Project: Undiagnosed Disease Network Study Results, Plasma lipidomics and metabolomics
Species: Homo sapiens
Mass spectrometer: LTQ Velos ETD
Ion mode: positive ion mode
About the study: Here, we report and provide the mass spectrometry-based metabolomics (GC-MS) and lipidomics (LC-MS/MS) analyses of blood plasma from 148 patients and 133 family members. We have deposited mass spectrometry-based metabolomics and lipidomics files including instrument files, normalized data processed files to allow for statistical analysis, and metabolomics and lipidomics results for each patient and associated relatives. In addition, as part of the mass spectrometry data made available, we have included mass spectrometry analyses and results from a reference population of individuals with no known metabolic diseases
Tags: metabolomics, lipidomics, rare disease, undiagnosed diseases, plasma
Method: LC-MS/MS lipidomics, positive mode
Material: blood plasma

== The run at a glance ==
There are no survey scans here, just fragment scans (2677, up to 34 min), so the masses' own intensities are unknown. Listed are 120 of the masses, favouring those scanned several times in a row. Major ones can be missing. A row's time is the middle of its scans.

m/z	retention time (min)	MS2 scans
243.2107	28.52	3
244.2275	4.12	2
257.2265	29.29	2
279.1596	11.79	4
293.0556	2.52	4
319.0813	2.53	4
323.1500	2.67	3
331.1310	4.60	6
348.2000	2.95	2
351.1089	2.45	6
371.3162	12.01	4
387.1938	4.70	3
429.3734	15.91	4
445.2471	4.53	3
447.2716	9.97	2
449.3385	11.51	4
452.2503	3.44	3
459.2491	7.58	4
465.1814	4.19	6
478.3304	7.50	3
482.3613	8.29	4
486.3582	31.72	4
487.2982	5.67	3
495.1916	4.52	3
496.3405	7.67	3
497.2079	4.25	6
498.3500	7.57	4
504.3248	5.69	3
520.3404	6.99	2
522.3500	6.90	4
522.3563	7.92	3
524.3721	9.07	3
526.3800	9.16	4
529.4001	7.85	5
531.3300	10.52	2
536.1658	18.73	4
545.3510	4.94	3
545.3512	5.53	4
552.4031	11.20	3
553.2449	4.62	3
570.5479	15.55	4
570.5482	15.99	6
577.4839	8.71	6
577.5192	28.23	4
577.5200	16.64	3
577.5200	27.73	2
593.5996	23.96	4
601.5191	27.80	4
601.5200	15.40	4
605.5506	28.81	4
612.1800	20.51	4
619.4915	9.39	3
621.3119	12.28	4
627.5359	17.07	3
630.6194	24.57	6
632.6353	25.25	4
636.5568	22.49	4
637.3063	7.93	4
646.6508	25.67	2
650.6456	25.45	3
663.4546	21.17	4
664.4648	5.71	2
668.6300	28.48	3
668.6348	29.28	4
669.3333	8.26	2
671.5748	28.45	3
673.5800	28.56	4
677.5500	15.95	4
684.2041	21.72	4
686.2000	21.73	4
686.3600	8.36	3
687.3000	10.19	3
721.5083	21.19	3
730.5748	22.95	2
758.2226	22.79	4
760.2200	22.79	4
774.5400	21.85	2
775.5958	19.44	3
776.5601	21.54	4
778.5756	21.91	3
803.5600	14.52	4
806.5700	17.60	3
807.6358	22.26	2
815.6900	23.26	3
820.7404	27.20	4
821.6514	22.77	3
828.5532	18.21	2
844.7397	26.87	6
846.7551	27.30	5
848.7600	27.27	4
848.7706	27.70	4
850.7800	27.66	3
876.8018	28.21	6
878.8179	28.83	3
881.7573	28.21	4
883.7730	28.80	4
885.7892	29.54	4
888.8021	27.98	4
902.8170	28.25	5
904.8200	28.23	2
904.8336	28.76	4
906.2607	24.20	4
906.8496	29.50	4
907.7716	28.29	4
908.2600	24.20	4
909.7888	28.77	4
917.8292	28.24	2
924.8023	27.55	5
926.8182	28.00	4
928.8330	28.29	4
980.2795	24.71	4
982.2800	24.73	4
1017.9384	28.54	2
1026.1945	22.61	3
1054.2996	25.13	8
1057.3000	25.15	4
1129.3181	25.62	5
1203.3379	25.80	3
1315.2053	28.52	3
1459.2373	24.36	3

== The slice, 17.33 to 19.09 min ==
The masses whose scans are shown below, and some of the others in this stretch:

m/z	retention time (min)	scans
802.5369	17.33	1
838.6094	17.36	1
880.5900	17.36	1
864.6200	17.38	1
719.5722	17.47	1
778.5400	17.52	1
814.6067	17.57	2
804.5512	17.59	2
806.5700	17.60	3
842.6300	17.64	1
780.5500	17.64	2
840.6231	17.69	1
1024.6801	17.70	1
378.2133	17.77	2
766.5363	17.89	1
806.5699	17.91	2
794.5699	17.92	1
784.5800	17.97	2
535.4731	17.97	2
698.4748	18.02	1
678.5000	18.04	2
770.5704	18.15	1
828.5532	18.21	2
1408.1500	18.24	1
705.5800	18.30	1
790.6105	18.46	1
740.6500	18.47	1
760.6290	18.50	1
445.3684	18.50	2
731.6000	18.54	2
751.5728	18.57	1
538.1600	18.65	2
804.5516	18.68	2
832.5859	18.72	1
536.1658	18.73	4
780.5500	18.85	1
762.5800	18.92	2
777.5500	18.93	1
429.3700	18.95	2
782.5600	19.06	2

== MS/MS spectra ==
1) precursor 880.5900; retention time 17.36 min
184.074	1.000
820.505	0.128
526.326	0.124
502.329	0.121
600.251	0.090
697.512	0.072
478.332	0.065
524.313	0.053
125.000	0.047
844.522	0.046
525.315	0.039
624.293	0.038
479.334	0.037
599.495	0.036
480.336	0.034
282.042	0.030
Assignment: Tentative composition C45H87NO13P+. A better scan would help confirm this.
Annotated peaks:
  125.000: C2H6O4P+
  184.074: C5H15NO4P+
  502.329: C26H49NO6P+

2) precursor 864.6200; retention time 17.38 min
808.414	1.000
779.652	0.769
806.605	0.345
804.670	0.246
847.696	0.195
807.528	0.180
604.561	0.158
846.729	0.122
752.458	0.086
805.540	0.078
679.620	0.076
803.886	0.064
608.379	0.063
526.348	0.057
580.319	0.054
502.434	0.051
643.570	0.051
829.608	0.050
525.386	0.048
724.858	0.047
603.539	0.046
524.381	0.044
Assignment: Tentative composition C46H90NO11S+. A better scan would help confirm this. Much of the strong signal is not assigned to this ion.

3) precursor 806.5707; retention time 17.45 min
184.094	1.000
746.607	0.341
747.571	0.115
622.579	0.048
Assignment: Tentative composition C46H81NO8P+.

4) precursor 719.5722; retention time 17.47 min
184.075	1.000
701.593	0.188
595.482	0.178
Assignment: Likely the lipid SM 34:1;O3 (C39H79N2O7P, [M+H]+). A better scan would help confirm this.
Annotated peaks:
  184.075: C12H10NO+
  595.482: C31H68N2O6P+

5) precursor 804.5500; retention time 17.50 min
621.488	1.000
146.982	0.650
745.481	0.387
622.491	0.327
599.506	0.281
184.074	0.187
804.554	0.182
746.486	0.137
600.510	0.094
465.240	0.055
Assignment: Tentatively the lipid PC 36:4 (C44H80NO8P, [M+Na]+).
Annotated peaks:
  146.982: C2H5NaO4P+
  599.506: C39H67O4+
  745.481: C41H71NaO8P+ (C3H9N lost)
  804.554: precursor

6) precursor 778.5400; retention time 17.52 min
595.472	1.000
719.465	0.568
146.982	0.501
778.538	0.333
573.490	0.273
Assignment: Tentative composition C42H78NNaO8P+.
Annotated peaks:
  146.982: C2H5NaO4P+
  573.490: C37H65O4+
  719.465: C39H69NaO8P+ (C3H9N lost)
  778.538: precursor

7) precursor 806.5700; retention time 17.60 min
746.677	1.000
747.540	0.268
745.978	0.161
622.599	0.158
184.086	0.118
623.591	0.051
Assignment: Tentative composition C46H81NO8P+. Much of the strong signal is not assigned to this ion.

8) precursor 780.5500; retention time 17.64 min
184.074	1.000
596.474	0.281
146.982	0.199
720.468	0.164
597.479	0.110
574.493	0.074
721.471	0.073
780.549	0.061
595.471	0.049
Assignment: Likely formula C44H78NO8P ([M+H]+, ion C44H79NO8P+).
Annotated peaks:
  184.074: C5H15NO4P+
  780.549: precursor

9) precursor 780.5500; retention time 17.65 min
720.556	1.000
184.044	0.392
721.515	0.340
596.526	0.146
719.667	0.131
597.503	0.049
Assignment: Tentative composition C44H79NO8P+.

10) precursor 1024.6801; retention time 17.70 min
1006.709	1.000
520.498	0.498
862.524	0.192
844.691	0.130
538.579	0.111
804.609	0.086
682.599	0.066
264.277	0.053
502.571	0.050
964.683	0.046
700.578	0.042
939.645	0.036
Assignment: Tentative composition C52H98NO18+. A better scan would help confirm this. Much of the strong signal is not assigned to this ion.

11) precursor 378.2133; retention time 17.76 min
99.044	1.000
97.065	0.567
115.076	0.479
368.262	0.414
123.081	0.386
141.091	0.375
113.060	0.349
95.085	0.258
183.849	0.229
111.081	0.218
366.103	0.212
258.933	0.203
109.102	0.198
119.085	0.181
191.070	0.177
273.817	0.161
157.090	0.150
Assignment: Tentative formulas, best first: C17H32NO8+, score 0.70. If right, neutral C17H28O8, [M+NH4]+. Assuming C17H32NO8+: fragments: 191.070 C11H11O3+, 141.091 C8H13O2+, 123.081 C8H11O+, 119.085 C9H11+, 115.076 C6H11O2+, 113.060 C6H9O2+, 111.081 C7H11O+, 109.102 C8H13+, 99.044 C5H7O2+, 97.065 C6H9O+, 95.085 C7H11+. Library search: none.

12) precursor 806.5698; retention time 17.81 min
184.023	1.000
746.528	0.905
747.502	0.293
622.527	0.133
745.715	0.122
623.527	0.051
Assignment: Tentative composition C46H81NO8P+.

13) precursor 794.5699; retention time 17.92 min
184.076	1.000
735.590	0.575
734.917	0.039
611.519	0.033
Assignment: Likely formula C45H80NO8P ([M+H]+, ion C45H81NO8P+). Likely class: Glycerophospholipids.
Annotated peaks:
  184.076: C12H10NO+

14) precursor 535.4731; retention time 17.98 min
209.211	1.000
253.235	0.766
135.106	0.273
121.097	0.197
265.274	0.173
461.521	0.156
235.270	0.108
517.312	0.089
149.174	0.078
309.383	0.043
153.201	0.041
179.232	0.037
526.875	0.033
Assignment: The ion is C34H63O4+. A better scan would help confirm this.

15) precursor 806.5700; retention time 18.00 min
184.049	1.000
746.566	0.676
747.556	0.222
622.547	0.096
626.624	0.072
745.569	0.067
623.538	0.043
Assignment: Tentative composition C46H81NO8P+. A better scan would help confirm this.

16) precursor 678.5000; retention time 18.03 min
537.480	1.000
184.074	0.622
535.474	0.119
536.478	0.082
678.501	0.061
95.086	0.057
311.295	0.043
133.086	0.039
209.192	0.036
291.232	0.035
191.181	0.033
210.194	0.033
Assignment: Tentative composition C36H71NO8P+. What was isolated is the M+2 isotope of that ion.

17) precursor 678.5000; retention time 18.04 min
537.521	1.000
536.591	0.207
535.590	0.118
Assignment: Tentative composition C44H69ClNO2+. A better scan would help confirm this. Much of the strong signal is not assigned to this ion.

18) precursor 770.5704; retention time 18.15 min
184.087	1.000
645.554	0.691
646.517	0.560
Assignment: Tentative composition C43H81NO8P+.

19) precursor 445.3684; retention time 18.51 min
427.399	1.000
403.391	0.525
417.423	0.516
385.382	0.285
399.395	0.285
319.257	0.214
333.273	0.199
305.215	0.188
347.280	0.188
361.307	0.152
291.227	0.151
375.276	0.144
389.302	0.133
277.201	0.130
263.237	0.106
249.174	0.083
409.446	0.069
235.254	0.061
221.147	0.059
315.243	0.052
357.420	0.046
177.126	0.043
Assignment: The ion is C29H49O3+. A better scan would help confirm this. Much of the strong signal is not assigned to this ion.

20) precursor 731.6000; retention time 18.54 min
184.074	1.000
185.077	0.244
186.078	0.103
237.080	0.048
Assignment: Tentatively the lipid SM 36:2;O2 (C41H81N2O6P, [M+H]+). What was isolated is the M+2 isotope of that ion.

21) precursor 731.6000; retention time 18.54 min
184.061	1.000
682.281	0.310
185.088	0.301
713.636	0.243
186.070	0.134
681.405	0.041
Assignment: Tentative composition C41H82N2O6P+. What was isolated is the M+2 isotope of that ion.

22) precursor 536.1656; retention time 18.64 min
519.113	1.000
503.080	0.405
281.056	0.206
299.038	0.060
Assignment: Likely siloxane background ion. A better scan would help confirm this.

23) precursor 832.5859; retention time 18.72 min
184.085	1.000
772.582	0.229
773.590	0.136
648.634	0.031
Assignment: The ion is C48H83NO8P+. A better scan would help confirm this.

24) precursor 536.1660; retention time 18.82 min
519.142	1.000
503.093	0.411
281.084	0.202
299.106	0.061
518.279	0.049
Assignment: Likely siloxane background ion. A better scan would help confirm this.

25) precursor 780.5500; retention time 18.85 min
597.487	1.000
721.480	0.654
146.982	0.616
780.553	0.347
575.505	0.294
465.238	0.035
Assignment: Likely formula C42H80NO8P ([M+Na]+, ion C42H80NNaO8P+).
Annotated peaks:
  146.982: C2H5NaO4P+
  721.480: C39H71NaO8P+ (C3H9N lost)
  780.553: precursor

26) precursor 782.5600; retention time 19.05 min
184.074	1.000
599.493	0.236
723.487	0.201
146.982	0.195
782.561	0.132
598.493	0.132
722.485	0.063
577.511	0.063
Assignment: Tentative composition C42H80NNaO8P+. What was isolated is the M+2 isotope of that ion.

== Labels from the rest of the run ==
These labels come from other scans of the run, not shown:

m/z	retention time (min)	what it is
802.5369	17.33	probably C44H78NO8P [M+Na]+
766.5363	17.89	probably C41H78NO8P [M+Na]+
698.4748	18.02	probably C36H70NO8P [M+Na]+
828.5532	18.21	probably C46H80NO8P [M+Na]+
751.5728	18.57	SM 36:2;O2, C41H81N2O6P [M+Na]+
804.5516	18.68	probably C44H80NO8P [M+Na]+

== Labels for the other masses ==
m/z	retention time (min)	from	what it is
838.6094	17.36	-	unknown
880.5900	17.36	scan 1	tentatively C45H87NO13P+
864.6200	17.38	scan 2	tentatively C46H90NO11S+ (the spectrum may be mixed)
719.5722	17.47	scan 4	likely SM 34:1;O3, C39H79N2O7P [M+H]+
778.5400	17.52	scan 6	tentatively C42H78NNaO8P+
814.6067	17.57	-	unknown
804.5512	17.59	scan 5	tentatively PC 36:4, C44H80NO8P [M+Na]+
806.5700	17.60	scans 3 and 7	tentatively C46H81NO8P+
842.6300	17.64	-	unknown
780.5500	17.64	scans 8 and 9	probably C44H78NO8P [M+H]+
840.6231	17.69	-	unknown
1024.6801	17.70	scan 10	tentatively C52H98NO18+ (the spectrum may be mixed)
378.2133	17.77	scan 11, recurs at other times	unknown (perhaps background, or a peak's tail)
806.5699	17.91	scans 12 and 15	tentatively C46H81NO8P+
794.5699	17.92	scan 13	probably C45H80NO8P [M+H]+
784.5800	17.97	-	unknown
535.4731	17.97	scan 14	probably C34H63O4+
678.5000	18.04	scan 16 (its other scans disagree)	perhaps an isotope peak of C36H71NO8P+
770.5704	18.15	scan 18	tentatively C43H81NO8P+
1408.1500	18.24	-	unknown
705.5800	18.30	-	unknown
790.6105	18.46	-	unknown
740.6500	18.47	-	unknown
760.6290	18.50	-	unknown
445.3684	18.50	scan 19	probably C29H49O3+ (the spectrum may be mixed)
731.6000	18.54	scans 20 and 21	perhaps an isotope peak of C41H82N2O6P+
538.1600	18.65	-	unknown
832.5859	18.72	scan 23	probably C48H83NO8P+
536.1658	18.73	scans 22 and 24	probably a siloxane background ion
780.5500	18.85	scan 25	probably C42H80NO8P [M+Na]+
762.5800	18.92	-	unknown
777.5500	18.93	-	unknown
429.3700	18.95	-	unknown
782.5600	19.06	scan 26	perhaps an isotope peak of C42H80NNaO8P+